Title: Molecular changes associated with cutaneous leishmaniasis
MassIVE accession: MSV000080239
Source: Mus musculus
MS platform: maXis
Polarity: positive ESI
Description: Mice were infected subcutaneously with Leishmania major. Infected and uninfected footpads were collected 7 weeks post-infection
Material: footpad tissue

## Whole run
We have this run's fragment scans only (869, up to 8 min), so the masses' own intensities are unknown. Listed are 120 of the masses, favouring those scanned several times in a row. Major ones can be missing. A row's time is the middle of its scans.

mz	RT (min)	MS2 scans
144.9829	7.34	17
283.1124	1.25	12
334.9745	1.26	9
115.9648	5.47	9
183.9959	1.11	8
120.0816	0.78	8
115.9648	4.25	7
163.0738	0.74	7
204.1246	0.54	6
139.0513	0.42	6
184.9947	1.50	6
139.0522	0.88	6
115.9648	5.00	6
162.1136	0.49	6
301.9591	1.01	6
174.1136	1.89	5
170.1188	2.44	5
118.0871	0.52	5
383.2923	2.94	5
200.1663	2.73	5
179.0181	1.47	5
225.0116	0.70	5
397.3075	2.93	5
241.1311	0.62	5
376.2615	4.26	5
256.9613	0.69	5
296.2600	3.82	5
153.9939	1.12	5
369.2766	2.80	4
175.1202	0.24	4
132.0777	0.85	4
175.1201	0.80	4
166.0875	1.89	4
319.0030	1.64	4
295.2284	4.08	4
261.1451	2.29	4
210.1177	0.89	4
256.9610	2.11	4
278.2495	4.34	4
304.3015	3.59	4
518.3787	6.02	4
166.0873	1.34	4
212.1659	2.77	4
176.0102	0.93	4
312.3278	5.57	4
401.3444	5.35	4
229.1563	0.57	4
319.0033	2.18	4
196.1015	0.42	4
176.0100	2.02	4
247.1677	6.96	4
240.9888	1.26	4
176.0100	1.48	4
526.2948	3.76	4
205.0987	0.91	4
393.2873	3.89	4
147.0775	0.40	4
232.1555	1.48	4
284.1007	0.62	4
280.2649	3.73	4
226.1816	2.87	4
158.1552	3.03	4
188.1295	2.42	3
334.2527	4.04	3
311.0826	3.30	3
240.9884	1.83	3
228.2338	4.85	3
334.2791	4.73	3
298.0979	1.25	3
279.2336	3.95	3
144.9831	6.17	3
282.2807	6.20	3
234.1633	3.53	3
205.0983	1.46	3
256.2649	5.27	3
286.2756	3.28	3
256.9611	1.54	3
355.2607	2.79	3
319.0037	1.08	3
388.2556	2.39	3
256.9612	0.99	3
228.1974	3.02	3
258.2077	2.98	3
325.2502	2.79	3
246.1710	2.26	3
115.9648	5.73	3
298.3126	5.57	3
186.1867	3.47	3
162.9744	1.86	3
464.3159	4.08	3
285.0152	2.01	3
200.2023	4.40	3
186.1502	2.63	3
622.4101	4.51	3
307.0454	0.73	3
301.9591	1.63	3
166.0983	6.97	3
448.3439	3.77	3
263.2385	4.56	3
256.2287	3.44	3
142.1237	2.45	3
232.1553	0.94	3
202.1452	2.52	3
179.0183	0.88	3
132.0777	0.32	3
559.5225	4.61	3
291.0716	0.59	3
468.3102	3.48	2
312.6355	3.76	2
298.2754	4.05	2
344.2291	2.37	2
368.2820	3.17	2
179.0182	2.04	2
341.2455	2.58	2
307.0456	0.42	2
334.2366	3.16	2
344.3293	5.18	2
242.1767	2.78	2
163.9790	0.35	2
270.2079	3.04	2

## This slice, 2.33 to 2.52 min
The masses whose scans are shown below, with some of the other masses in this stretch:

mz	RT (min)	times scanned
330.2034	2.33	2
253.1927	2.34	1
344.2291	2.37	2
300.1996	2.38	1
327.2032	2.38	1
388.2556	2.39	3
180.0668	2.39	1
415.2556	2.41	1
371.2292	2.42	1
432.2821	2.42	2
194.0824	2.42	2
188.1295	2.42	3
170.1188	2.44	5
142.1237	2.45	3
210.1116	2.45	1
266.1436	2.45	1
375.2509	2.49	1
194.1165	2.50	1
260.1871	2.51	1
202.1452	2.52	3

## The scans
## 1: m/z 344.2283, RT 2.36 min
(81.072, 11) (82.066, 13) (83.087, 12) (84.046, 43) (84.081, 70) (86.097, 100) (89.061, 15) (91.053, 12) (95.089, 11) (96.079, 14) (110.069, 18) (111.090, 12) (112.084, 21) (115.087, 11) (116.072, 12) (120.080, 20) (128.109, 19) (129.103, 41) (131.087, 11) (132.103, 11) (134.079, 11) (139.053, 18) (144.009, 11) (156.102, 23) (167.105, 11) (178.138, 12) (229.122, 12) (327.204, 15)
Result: Ion formula probably C14H34NO8+. A better scan would help confirm this. Confidence 0.88.
Annotated peaks: 327.204 = C14H31O8+; 156.102 = C8H14NO2+; 139.053 = C11H7+; 131.087 = C10H11+; 91.053 = C7H7+; 89.061 = C4H9O2+; 83.087 = C6H11+

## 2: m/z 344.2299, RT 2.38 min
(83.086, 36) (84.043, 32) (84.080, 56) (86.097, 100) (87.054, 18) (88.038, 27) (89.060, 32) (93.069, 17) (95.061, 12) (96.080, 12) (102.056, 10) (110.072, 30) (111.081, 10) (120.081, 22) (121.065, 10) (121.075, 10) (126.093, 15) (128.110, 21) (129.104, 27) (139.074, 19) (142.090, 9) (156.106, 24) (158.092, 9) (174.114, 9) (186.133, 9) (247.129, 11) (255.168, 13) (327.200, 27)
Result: Ion formula probably C14H34NO8+. A better scan would help confirm this. Confidence 0.84.
Annotated peaks: 327.200 = C14H31O8+; 174.114 = C8H16NO3+; 121.065 = C8H9O+; 111.081 = C7H11O+; 93.069 = C7H9+; 89.060 = C4H9O2+; 83.086 = C6H11+

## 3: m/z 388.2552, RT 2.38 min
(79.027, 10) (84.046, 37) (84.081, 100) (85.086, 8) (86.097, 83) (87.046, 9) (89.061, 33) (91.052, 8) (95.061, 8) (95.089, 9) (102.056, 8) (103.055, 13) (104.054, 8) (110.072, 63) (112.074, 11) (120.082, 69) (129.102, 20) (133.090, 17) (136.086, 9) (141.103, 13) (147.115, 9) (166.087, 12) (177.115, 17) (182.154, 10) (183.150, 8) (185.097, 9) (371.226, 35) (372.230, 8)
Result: By mass alone: 102.056 C4H8NO2+, 89.061 C4H9O2+, 87.046 C4H7O2+, 86.097 C5H12N+, 84.081 C5H10N+, 84.046 C4H6NO+. Commonly read as 89.061 (polyethylene glycol unit), 86.097 (leucine or isoleucine immonium), 84.081 (lysine or pipecolate immonium), though other structures fit. No formula scored well. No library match.

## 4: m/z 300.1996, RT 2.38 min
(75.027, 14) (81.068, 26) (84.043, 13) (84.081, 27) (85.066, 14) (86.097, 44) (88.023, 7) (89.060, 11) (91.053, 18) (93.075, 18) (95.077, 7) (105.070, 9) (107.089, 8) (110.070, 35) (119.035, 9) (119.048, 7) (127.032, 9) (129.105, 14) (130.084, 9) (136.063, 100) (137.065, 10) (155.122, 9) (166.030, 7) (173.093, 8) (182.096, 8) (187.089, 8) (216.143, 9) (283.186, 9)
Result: Ion formula probably C13H26N5O3+. The call may need more than this one scan. Confidence 0.67.
Annotated peaks: 173.093 = C7H13N2O3+; 136.063 = C5H6N5+; 119.035 = C5H3N4+; 110.070 = C5H8N3+; 105.070 = C8H9+; 91.053 = C7H7+; 86.097 = C5H12N+; 85.066 = C5H9O+; 84.081 = C5H10N+; 81.068 = C6H9+

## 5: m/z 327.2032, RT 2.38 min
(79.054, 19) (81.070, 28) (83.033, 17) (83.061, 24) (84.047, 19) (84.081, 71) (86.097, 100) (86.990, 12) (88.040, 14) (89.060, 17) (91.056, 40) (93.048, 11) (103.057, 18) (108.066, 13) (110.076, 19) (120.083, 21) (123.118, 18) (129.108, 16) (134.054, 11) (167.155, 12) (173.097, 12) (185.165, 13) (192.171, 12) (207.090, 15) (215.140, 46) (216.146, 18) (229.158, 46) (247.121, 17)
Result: By mass alone: 123.118 C9H15+, 89.060 C4H9O2+, 88.040 C3H6NO2+, 86.097 C5H12N+, 84.081 C5H10N+. Commonly read as 89.060 (polyethylene glycol unit), 86.097 (leucine or isoleucine immonium), 84.081 (lysine or pipecolate immonium), though other structures fit. No formula scored well. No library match.

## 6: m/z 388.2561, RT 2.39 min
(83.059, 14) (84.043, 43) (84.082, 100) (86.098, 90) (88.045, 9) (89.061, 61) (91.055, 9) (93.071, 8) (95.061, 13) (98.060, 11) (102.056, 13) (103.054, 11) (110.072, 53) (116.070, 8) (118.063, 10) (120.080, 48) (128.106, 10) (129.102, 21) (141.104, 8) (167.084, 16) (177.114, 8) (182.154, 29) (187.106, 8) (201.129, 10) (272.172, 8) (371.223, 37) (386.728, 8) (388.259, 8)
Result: By mass alone: 141.104 C7H13N2O+, 116.070 C5H10NO2+, 102.056 C4H8NO2+, 95.061 C5H7N2+, 93.071 C7H9+, 89.061 C4H9O2+, 86.098 C5H12N+, 84.082 C5H10N+. Commonly read as 89.061 (polyethylene glycol unit), 86.098 (leucine or isoleucine immonium), 84.082 (lysine or pipecolate immonium), though other structures fit. No formula scored well. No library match.

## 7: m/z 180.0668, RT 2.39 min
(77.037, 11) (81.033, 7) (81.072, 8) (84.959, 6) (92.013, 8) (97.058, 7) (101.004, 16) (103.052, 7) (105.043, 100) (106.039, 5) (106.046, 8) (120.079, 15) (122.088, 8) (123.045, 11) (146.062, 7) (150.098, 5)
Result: C9H10NO3+; most likely C9H9NO3 as [M+H]+. No structure assigned. A better scan would help confirm this. Confidence 0.91.
Annotated peaks: 123.045 = C7H7O2+; 81.033 = C5H5O+; 77.037 = C6H5+
Candidates for C9H9NO3 [M+H]+, with the chance of each: Hippuric acid, O=C(O)CNC(=O)c1ccccc1 (0.23); something else (0.77)

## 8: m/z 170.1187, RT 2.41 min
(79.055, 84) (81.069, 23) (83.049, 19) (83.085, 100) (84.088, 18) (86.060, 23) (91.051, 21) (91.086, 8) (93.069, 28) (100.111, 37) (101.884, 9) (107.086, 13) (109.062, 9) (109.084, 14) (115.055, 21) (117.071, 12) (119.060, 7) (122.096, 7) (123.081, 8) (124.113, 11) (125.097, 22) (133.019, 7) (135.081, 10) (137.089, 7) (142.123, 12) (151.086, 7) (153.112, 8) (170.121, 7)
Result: C9H16NO2+; most likely C9H15NO2 as [M+H]+. No structure assigned. Confidence 0.76.
Annotated peaks: 142.123 = C8H16NO+; 135.081 = C9H11O+; 125.097 = C8H13O+; 124.113 = C8H14N+; 123.081 = C8H11O+; 122.096 = C8H12N+; 117.071 = C9H9+; 107.086 = C8H11+; 100.111 = C6H14N+; 93.069 = C7H9+; 86.060 = C4H8NO+; 83.085 = C6H11+; 83.049 = C5H7O+; 81.069 = C6H9+; 79.055 = C6H7+
Candidates for C9H15NO2 [M+H]+, with the chance of each: 4-(2-methylpropyl)piperidine-2,6-dione, CC(C)CC1CC(=O)NC(=O)C1 (0.05); 4-acetyl-3-butylazetidin-2-one, CCCCC1C(=O)NC1C(C)=O (0.04); azecane-2,10-dione, O=C1CCCCCCCC(=O)N1 (0.03); something else (0.88)

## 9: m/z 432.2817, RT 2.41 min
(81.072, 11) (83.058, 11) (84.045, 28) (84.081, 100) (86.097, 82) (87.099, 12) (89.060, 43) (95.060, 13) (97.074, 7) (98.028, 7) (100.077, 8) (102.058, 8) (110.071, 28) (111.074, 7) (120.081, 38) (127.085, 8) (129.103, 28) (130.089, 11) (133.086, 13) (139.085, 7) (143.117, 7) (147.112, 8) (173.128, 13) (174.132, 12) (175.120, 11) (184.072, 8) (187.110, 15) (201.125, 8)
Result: Composition C18H42NO10+; not identified further. Confidence 0.92. Likely class: Organooxygen compounds. A better scan would help confirm this.
Annotated peaks: 133.086 = C6H13O3+; 89.060 = C4H9O2+; 81.072 = C6H9+

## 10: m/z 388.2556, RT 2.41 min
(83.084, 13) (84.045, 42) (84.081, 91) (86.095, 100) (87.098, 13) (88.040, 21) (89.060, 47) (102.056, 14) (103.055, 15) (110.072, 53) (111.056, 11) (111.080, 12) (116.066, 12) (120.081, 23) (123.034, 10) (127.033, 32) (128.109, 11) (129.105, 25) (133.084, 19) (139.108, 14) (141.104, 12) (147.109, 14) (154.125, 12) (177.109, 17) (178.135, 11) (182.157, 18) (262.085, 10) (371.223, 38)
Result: By mass alone: 154.125 C9H16NO+, 102.056 C4H8NO2+, 89.060 C4H9O2+, 88.040 C3H6NO2+, 86.095 C5H12N+, 84.081 C5H10N+. Commonly read as 89.060 (polyethylene glycol unit), 86.095 (leucine or isoleucine immonium), 84.081 (lysine or pipecolate immonium), though other structures fit. No formula scored well. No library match.

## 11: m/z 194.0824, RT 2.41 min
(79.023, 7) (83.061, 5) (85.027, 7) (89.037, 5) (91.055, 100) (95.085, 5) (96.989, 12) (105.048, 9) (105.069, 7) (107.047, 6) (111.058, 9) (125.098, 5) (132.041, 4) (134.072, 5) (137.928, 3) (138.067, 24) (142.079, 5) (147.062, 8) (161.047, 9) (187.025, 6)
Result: Composition C10H12NO3+; not identified further. Confidence 0.92.
Annotated peaks: 105.069 = C8H9+; 95.085 = C7H11+; 91.055 = C7H7+; 89.037 = C7H5+; 85.027 = C4H5O2+

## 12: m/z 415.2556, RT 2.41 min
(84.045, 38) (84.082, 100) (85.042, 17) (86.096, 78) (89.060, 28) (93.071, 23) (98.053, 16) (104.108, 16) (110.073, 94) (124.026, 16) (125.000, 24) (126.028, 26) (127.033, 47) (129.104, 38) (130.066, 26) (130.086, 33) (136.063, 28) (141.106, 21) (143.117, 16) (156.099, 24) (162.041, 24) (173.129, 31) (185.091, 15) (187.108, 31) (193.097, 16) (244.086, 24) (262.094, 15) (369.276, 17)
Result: By mass alone: 129.104 C6H13N2O+, 104.108 C5H14NO+, 93.071 C7H9+, 89.060 C4H9O2+, 86.096 C5H12N+, 85.042 C3H5N2O+, 84.082 C5H10N+. Commonly read as 104.108 (choline), 89.060 (polyethylene glycol unit), 84.082 (lysine or pipecolate immonium), though other structures fit. No formula scored well. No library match.

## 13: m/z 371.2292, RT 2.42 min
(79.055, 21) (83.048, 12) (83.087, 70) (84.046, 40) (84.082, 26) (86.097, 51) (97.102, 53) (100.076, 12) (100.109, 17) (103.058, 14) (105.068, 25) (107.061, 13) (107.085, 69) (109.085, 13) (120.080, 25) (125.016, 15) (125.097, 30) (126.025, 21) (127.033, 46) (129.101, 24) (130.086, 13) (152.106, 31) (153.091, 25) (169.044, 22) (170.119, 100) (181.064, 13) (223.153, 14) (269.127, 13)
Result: By mass alone: 97.102 C7H13+, 86.097 C5H12N+, 84.082 C5H10N+, 84.046 C4H6NO+, 83.087 C6H11+. Commonly read as 86.097 (leucine or isoleucine immonium), 84.082 (lysine or pipecolate immonium), 84.046 (glutamate or glutamine fragment), though other structures fit. No formula scored well. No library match.

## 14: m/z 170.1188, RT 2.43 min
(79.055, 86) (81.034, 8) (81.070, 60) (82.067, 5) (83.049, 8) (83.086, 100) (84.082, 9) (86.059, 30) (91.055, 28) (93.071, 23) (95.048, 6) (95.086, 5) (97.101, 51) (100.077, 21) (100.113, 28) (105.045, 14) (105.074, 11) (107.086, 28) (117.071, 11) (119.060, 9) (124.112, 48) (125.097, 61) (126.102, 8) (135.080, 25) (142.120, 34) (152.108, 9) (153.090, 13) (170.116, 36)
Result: Composition C9H16NO2+; not identified further. Confidence 1.00.
Annotated peaks: 153.090 = C9H13O2+; 152.108 = C9H14NO+; 135.080 = C9H11O+; 125.097 = C8H13O+; 124.112 = C8H14N+; 117.071 = C9H9+; 107.086 = C8H11+; 100.113 = C6H14N+; 100.077 = C5H10NO+; 97.101 = C7H13+; 95.086 = C7H11+; 95.048 = C6H7O+; 93.071 = C7H9+; 91.055 = C7H7+; 86.059 = C4H8NO+; 84.082 = C5H10N+; 83.086 = C6H11+; 83.049 = C5H7O+; 82.067 = C5H8N+; 81.070 = C6H9+; 81.034 = C5H5O+; 79.055 = C6H7+
Candidates for C9H17NO3 [M+H-H2O]+, with the chance of each: 9-amino-9-oxononanoic acid, NC(=O)CCCCCCCC(=O)O (0.10); something else (0.90)

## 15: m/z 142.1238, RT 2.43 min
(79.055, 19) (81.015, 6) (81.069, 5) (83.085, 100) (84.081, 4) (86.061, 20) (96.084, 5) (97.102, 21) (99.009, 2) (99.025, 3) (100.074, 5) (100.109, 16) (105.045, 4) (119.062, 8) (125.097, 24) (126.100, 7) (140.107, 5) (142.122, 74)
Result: Composition C8H16NO+; not identified further. Confidence 1.00.
Annotated peaks: 142.122 = C8H16NO+ precursor; 125.097 = C8H13O+; 100.074 = C5H10NO+; 97.102 = C7H13+; 86.061 = C4H8NO+; 84.081 = C5H10N+; 83.085 = C6H11+; 81.069 = C6H9+; 79.055 = C6H7+

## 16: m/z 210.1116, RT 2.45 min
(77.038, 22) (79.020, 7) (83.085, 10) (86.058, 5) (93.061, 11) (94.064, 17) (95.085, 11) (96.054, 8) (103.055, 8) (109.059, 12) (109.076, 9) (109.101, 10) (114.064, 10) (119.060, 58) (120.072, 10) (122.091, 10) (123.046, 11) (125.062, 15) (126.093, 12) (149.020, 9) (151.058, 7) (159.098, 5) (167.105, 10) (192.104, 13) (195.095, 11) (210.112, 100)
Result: Composition C9H17NNaO3+; not identified further. Another ion of the same compound would help confirm this.

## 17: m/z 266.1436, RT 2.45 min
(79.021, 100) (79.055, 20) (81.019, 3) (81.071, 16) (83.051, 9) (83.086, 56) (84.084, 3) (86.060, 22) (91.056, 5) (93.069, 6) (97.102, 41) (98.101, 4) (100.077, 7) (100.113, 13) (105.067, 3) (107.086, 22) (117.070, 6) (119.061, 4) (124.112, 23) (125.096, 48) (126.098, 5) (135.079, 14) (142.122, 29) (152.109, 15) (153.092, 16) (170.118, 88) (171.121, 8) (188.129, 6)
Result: By mass alone: 100.113 C6H14N+, 97.102 C7H13+, 86.060 C4H8NO+, 83.086 C6H11+, 81.071 C6H9+. Formula candidates: C11H24NO4S+, score 0.40. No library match.

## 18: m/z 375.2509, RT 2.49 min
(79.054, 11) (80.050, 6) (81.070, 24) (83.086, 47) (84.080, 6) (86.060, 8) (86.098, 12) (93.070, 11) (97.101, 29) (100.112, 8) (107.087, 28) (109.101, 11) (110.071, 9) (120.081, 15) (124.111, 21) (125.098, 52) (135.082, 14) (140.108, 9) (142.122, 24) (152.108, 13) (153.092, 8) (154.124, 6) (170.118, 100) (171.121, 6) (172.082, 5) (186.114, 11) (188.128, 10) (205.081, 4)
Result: Composition C18H35N2O6+; not identified further. Confidence 0.93. Likely class: Fatty Acyls.
Annotated peaks: 205.081 = C7H13N2O5+; 188.128 = C9H18NO3+; 186.114 = C9H16NO3+; 170.118 = C9H16NO2+; 154.124 = C9H16NO+; 153.092 = C9H13O2+; 152.108 = C9H14NO+; 142.122 = C8H16NO+; 140.108 = C8H14NO+; 135.082 = C9H11O+; 125.098 = C8H13O+; 124.111 = C8H14N+; 120.081 = C8H10N+; 109.101 = C8H13+; 107.087 = C8H11+; 100.112 = C6H14N+; 97.101 = C7H13+; 93.070 = C7H9+; 86.098 = C5H12N+; 86.060 = C4H8NO+; 84.080 = C5H10N+; 83.086 = C6H11+; 81.070 = C6H9+; 80.050 = C5H6N+; 79.054 = C6H7+

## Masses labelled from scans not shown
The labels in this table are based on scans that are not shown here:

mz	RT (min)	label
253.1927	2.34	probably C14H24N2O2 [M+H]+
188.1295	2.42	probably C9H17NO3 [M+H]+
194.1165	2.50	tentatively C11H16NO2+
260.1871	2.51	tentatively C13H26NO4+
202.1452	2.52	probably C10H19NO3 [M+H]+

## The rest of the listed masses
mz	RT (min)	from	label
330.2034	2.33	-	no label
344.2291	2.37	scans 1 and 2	tentatively C14H34NO8+
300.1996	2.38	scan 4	tentatively C13H26N5O3+
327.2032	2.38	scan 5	no label
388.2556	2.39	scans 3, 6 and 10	no label
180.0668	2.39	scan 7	probably C9H9NO3 [M+H]+
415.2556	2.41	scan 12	no label
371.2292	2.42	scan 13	no label
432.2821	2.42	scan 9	probably C18H42NO10+
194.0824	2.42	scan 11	C10H12NO3+
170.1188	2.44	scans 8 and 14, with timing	probably [M+H-H2O]+ of the molecule that gives 188.1295 (C9H17NO3)
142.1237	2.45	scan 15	C8H16NO+
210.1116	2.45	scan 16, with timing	probably [M+Na]+ of the molecule that gives 188.1295 (C9H17NO3)
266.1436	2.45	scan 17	no label
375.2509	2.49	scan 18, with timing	probably [2M+H]+ of the molecule that gives 188.1295 (C9H17NO3)

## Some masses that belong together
- At 2.42 min, 4 masses probably come from one molecule, C9H17NO3: 188.1295 [M+H]+, 210.1116 [M+Na]+, 170.1188 [M+H-H2O]+ and 375.2509 [2M+H]+.